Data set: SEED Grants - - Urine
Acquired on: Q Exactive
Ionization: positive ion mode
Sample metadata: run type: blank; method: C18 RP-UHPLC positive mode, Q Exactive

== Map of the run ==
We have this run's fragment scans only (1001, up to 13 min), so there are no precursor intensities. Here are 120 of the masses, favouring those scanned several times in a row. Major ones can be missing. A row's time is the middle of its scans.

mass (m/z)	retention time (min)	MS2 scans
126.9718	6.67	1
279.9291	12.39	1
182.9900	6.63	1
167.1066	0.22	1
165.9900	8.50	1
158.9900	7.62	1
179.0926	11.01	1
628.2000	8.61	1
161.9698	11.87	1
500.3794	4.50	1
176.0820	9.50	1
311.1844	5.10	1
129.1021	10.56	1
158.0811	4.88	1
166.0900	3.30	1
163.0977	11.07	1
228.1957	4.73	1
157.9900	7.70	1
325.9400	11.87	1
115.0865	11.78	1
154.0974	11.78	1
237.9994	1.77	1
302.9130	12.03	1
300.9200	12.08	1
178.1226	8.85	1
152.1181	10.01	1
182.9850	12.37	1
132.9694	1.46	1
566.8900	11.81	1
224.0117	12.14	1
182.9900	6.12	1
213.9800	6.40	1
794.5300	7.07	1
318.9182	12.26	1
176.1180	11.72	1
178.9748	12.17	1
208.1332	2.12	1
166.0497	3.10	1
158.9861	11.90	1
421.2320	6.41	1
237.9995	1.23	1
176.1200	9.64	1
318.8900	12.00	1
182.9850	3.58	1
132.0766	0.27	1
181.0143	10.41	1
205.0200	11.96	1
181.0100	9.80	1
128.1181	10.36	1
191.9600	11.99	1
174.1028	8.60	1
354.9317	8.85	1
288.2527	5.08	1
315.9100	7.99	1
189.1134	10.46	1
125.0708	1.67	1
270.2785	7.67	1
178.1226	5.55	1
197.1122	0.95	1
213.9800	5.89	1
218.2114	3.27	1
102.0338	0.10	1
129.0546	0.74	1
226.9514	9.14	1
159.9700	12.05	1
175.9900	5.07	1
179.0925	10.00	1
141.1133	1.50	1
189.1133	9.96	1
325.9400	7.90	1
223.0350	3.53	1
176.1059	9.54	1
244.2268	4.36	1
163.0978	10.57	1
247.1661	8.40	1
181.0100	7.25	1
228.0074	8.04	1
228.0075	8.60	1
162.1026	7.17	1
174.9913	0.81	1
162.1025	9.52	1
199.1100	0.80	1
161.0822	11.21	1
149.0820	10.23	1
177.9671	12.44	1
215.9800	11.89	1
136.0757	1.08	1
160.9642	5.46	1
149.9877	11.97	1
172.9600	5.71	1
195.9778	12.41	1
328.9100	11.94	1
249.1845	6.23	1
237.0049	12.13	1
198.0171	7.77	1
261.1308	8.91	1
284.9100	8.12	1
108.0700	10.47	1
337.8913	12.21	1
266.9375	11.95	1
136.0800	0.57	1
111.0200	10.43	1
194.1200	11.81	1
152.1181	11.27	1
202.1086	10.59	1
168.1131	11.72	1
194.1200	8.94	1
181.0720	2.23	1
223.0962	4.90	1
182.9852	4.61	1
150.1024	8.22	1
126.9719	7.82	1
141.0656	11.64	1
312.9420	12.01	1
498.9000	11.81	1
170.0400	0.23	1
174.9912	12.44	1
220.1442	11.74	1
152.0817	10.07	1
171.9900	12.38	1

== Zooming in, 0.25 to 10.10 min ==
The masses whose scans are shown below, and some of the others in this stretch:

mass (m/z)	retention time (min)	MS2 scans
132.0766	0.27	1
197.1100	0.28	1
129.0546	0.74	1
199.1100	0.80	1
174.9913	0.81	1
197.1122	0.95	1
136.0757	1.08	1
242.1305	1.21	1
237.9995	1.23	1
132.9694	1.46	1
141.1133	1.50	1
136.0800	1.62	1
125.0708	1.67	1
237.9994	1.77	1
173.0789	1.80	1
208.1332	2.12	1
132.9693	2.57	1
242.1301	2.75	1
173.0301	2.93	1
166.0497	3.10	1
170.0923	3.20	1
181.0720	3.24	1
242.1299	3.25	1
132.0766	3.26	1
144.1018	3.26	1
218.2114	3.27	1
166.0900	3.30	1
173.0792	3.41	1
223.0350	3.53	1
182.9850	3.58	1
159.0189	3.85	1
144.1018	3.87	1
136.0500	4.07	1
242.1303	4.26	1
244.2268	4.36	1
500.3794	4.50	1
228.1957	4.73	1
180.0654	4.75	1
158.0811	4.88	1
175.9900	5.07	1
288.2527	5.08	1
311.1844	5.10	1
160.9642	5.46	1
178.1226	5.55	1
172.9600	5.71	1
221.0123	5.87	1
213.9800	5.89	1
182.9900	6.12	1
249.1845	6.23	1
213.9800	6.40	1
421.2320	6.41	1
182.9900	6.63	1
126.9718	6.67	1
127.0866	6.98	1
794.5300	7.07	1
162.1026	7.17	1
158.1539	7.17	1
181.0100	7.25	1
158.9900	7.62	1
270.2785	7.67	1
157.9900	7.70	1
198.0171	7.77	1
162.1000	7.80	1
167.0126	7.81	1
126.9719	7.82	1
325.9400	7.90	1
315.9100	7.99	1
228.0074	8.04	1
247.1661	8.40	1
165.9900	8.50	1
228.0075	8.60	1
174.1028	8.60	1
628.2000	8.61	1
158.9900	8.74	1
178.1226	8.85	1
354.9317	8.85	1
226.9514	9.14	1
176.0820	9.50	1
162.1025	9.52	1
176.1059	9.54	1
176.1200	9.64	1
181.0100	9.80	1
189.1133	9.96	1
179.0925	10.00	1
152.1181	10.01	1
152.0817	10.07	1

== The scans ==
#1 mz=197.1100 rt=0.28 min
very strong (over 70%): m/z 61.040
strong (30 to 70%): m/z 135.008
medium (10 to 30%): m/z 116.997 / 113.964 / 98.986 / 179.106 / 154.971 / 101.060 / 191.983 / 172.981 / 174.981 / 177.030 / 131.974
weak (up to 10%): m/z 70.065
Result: By mass alone: 70.065 C4H8N+. No formula scored well. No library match.

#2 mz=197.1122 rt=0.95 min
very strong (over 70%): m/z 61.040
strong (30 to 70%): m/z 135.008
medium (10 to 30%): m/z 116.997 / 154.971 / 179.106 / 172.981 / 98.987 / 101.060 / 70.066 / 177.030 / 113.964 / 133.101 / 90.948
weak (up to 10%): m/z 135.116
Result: By mass alone: 135.116 C10H15+, 133.101 C10H13+, 70.066 C4H8N+. No formula scored well. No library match.

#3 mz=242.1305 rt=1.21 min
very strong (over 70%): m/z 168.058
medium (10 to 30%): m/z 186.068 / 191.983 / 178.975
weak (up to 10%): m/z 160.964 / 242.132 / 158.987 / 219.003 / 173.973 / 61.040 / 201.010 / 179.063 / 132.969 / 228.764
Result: Likely threo-Dihydrobupropion, CC(NC(C)(C)C)C(O)c1cccc(Cl)c1 or a close isomer (C13H20ClNO, [M+H]+). Class: Benzene and substituted derivatives.
Possible structures for C13H20ClNO [M+H]+ (probability): threo-Dihydrobupropion, CC(NC(C)(C)C)C(O)c1cccc(Cl)c1 (0.36); not listed (0.64)
Peaks: m/z 168.058 C9H11ClN+ (loss of C4H10O); m/z 186.068 C9H13ClNO+ (loss of C4H8); m/z 242.132 C13H21ClNO+ precursor

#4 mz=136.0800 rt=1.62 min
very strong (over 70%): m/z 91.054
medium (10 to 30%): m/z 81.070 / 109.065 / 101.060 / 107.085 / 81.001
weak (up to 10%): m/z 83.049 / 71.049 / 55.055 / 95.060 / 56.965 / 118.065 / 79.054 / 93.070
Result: No formula scored well. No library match.

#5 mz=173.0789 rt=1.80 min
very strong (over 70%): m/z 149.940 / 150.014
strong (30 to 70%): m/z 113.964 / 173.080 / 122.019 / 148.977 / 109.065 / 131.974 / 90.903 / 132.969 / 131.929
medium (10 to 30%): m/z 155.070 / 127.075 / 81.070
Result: By mass alone: 109.065 C7H9O+. No formula scored well. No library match.

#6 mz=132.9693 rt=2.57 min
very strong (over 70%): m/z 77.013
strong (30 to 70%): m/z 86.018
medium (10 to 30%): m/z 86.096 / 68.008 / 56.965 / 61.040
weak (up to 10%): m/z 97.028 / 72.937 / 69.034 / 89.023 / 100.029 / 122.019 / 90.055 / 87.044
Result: No formula scored well. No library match.

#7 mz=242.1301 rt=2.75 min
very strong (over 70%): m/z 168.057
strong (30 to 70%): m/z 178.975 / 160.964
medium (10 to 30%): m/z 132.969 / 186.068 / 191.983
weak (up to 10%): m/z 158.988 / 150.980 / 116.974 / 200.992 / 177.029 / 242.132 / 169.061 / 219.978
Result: [M+H]+ of C13H20ClNO, probably threo-Dihydrobupropion, CC(NC(C)(C)C)C(O)c1cccc(Cl)c1.
Possible structures for C13H20ClNO [M+H]+ (probability): threo-Dihydrobupropion, CC(NC(C)(C)C)C(O)c1cccc(Cl)c1 (0.72); not listed (0.28)
Peaks: m/z 168.057 C9H11ClN+ (loss of C4H10O); m/z 186.068 C9H13ClNO+ (*NC(C)C(O)c1cccc(Cl)c1); m/z 242.132 C13H21ClNO+ precursor

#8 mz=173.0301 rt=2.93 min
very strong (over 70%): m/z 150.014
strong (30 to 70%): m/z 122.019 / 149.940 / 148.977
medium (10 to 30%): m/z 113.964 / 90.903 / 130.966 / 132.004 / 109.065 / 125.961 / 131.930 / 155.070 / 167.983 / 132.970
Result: Reads as inorganic or metal-containing ion. A better scan would help confirm this.

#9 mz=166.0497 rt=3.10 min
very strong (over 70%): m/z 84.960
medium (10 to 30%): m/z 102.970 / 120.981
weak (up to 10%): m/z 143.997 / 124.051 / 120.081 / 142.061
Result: Tentative composition C8H8NO3+. This spectrum alone may not be enough to confirm it. Much of the strong signal is not assigned to this ion.

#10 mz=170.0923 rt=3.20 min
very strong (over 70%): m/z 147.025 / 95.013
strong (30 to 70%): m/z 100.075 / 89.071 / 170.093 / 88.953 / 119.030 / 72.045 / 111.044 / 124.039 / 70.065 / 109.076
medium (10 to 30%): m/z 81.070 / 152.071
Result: Ion C7H12N3O2+, likely [M+H]+ of C7H11N3O2; structure open. Class: Carboxylic acids and derivatives.
Possible structures (probability): 3-methylhistidine, C[n+]1c[nH]cc1CC(N)C(=O)O as [M+H]+ (0.08); 1-Methyl-L-histidine, Cn1cnc(CC(N)C(=O)O)c1 as [M+H]+ (0.08); not listed (0.84)
Peaks: m/z 70.065 C4H8N+; m/z 72.045 C3H6NO+ (loss of C4H6N2O); m/z 81.070 C6H9+ (loss of CH3N3O2); m/z 89.071 C3H9N2O+ (loss of C4H3NO); m/z 95.013 C5H3O2+ (loss of C2H9N3); m/z 100.075 C5H10NO+ (loss of C2H2N2O); m/z 109.076 C6H9N2+ (loss of CH3NO2); m/z 111.044 C6H7O2+ (loss of CH5N3); m/z 124.039 C6H6NO2+ (loss of CH6N2); m/z 170.093 C7H12N3O2+ precursor

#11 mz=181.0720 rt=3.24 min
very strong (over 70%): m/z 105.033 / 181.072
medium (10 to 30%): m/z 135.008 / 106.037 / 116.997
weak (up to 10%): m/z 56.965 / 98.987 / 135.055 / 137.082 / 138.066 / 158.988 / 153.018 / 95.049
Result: Ion C7H9N4O2+, likely [M+H]+ of C7H8N4O2; structure open.

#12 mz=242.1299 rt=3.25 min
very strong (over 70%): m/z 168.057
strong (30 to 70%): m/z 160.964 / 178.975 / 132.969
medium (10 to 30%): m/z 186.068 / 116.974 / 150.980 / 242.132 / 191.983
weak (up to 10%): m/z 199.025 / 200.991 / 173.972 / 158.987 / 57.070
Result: [M+H]+ of C13H20ClNO, probably threo-Dihydrobupropion, CC(NC(C)(C)C)C(O)c1cccc(Cl)c1. Much of the strong signal is not assigned to this ion.

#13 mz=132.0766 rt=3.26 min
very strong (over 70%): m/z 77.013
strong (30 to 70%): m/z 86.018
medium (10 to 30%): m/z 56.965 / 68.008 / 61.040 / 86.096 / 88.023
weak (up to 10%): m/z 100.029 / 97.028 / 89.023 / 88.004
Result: Ion C4H10N3O2+, likely [M+H]+ of C4H9N3O2; structure open. Much of the strong signal is not assigned to this ion.

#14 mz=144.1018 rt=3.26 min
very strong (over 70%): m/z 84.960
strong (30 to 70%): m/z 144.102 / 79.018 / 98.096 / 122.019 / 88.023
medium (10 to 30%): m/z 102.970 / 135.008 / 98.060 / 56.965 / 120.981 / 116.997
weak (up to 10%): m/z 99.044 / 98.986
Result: Tentative composition C7H14NO2+. A better scan would help confirm this. Much of the strong signal is not assigned to this ion.

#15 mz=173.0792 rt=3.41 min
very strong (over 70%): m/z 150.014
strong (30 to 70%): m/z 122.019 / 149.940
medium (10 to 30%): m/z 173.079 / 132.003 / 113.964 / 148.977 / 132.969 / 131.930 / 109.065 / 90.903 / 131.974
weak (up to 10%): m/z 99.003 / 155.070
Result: By mass alone: 155.070 C8H11O3+, 109.065 C7H9O+. No formula scored well. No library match.

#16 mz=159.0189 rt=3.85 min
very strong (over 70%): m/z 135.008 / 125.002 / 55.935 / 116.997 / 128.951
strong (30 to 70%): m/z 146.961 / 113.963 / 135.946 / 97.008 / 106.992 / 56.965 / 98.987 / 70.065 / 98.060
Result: No formula scored well. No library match.

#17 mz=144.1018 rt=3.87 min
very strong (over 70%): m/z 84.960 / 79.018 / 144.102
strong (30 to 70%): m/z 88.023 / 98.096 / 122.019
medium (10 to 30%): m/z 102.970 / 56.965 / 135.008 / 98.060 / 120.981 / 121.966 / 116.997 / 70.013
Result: Ion formula C7H14NO2+; adduct and structure open. A better scan would help confirm this. Much of the strong signal is not assigned to this ion.

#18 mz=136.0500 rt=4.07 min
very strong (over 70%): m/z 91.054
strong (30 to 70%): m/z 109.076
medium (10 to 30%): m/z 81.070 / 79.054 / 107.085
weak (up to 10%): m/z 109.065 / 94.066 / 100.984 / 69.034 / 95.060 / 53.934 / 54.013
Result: By mass alone: 91.054 C7H7+, 81.070 C6H9+, 69.034 C4H5O+. No formula scored well. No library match.

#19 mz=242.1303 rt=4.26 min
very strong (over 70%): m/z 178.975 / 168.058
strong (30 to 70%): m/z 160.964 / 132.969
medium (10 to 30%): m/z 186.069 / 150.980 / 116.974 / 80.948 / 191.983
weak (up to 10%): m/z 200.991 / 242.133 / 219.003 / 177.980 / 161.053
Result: Tentative composition C13H21ClNO+. Much of the strong signal is not assigned to this ion.

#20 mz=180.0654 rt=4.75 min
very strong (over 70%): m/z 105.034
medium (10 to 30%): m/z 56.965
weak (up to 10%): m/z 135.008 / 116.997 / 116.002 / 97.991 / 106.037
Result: Tentative composition C9H10NO3+. This spectrum alone may not be enough to confirm it.
Peaks: m/z 105.034 C7H5O+ (loss of C2H5NO2)

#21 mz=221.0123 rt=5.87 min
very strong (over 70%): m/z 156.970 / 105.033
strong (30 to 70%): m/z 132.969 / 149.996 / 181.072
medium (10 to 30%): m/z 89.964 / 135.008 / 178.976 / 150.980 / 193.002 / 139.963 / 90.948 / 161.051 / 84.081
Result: Reads as inorganic or metal-containing ion.

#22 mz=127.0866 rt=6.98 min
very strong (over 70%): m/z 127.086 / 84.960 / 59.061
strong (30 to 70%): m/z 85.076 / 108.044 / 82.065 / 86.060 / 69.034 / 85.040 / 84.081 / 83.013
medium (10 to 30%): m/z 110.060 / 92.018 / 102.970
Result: Ion formula C6H11N2O+; adduct and structure open.
Peaks: m/z 59.061 C2H7N2+ (loss of C4H4O); m/z 69.034 C4H5O+ (loss of C2H6N2); m/z 82.065 C5H8N+ (loss of CH3NO); m/z 84.081 C5H10N+ (loss of HNCO); m/z 85.040 C3H5N2O+ (loss of C3H6); m/z 85.076 C4H9N2+ (loss of C2H2O); m/z 86.060 C4H8NO+ (loss of C2H3N); m/z 110.060 C6H8NO+ (loss of NH3); m/z 127.086 C6H11N2O+ precursor

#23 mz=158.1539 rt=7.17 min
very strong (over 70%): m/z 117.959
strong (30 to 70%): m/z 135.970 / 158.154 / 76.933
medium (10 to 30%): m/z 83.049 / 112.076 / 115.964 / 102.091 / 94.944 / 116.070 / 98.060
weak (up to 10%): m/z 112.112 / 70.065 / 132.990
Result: Tentative composition C9H20NO+. Much of the strong signal is not assigned to this ion.

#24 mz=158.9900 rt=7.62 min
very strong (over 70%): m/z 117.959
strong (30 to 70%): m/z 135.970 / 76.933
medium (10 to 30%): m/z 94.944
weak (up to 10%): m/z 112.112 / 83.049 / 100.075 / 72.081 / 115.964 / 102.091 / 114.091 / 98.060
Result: Reads as inorganic or metal-containing ion.

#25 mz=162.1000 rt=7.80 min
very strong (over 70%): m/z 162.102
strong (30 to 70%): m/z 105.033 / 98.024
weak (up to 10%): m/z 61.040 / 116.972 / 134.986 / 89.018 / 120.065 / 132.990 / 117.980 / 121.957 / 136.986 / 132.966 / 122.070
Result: By mass alone: 120.065 C4H10NO3+. No formula scored well. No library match.

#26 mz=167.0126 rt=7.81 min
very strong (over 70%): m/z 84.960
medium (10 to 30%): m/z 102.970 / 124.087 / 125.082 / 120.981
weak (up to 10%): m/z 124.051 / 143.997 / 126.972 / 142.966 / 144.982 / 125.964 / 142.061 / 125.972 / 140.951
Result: Reads as inorganic or metal-containing ion.

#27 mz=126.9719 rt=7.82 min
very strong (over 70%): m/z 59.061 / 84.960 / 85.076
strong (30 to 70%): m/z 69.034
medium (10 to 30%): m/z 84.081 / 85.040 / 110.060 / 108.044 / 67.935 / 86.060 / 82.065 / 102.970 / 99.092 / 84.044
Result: No formula scored well. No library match.

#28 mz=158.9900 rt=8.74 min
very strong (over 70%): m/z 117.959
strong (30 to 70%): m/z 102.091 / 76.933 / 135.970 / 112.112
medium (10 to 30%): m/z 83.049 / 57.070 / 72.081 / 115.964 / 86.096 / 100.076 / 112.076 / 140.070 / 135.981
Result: Reads as inorganic or metal-containing ion.

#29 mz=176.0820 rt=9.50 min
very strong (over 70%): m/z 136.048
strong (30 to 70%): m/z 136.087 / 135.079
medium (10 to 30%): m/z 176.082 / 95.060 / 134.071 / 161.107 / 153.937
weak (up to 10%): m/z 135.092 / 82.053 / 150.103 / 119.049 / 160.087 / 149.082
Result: Tentative composition C9H10N3O+.
Peaks: m/z 95.060 C5H7N2+ (loss of C4H3NO); m/z 119.049 C8H7O+ (loss of CH3N3); m/z 134.071 C7H8N3+ (loss of C2H2O); m/z 135.079 C7H9N3+•; m/z 176.082 C9H10N3O+ precursor

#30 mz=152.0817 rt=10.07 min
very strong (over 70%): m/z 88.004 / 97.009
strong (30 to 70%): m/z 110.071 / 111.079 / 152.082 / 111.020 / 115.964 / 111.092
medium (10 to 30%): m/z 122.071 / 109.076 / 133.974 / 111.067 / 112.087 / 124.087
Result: Tentative composition C7H10N3O+. This spectrum alone may not be enough to confirm it.

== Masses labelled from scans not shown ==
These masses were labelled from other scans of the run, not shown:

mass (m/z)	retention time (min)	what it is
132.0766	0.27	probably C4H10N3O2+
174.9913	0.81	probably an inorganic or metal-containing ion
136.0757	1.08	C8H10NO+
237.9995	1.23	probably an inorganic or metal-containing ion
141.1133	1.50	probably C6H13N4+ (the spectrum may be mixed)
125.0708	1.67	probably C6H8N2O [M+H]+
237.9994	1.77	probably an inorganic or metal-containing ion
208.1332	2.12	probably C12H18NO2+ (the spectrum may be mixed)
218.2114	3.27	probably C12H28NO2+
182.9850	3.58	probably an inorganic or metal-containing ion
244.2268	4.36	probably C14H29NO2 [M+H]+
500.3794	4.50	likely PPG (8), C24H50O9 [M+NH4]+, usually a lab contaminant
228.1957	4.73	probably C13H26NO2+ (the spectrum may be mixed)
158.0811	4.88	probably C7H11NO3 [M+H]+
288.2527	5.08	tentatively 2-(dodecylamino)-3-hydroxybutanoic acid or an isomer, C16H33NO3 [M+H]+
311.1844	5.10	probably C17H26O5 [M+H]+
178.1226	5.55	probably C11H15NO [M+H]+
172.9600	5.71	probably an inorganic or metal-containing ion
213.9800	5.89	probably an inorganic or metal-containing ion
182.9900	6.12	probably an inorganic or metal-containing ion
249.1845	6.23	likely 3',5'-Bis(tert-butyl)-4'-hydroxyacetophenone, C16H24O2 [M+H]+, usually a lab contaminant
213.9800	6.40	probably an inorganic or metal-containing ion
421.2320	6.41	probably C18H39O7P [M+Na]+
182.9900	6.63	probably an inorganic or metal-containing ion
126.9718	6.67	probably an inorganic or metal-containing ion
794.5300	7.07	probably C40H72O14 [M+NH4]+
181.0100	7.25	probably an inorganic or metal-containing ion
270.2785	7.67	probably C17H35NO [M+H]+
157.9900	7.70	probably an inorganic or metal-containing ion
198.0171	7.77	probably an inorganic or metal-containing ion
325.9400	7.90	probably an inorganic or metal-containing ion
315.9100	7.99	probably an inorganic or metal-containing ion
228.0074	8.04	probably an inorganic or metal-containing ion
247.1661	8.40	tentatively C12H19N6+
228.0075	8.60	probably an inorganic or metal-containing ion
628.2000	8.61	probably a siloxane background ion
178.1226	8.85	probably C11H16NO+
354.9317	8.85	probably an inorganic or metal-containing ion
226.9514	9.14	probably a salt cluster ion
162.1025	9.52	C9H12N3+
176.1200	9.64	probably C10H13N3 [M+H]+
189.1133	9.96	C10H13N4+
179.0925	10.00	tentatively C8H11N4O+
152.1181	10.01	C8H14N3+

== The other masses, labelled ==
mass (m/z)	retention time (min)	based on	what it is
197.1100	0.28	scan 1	unassigned
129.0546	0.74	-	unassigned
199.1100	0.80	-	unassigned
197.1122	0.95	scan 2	unassigned
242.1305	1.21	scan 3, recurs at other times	likely threo-Dihydrobupropion or an isomer, C13H20ClNO [M+H]+ (perhaps background, or a peak's tail)
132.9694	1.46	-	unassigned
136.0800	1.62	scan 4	unassigned
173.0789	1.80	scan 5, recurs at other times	unassigned (perhaps background, or a peak's tail)
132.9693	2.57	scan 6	unassigned
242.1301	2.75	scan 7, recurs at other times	likely threo-Dihydrobupropion, C13H20ClNO [M+H]+ (perhaps background, or a peak's tail)
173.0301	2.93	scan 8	probably an inorganic or metal-containing ion
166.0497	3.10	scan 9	tentatively C8H8NO3+ (the spectrum may be mixed)
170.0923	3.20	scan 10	probably C7H11N3O2 [M+H]+
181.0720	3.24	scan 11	probably C7H8N4O2 [M+H]+
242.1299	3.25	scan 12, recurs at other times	likely threo-Dihydrobupropion, C13H20ClNO [M+H]+ (the spectrum may be mixed) (perhaps background, or a peak's tail)
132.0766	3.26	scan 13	probably C4H9N3O2 [M+H]+ (the spectrum may be mixed)
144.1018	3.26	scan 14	tentatively C7H14NO2+ (the spectrum may be mixed)
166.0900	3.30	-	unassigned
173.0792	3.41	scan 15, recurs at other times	unassigned (perhaps background, or a peak's tail)
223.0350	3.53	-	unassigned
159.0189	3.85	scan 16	unassigned
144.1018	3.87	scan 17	probably C7H14NO2+ (the spectrum may be mixed)
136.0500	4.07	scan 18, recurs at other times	unassigned (perhaps background, or a peak's tail)
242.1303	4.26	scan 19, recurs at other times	tentatively C13H21ClNO+ (the spectrum may be mixed) (perhaps background, or a peak's tail)
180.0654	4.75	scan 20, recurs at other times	tentatively C9H10NO3+ (perhaps background, or a peak's tail)
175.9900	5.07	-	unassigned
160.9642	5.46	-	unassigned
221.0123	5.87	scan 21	probably an inorganic or metal-containing ion
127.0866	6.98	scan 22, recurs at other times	C6H11N2O+ (perhaps background, or a peak's tail)
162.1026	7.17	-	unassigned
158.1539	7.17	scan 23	tentatively C9H20NO+ (the spectrum may be mixed)
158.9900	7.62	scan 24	probably an inorganic or metal-containing ion
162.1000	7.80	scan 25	unassigned
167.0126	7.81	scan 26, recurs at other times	probably an inorganic or metal-containing ion (perhaps background, or a peak's tail)
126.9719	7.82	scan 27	unassigned
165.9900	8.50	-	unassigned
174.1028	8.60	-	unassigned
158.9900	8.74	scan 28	probably an inorganic or metal-containing ion
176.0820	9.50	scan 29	tentatively C9H10N3O+
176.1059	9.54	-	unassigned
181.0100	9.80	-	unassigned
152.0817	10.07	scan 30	tentatively C7H10N3O+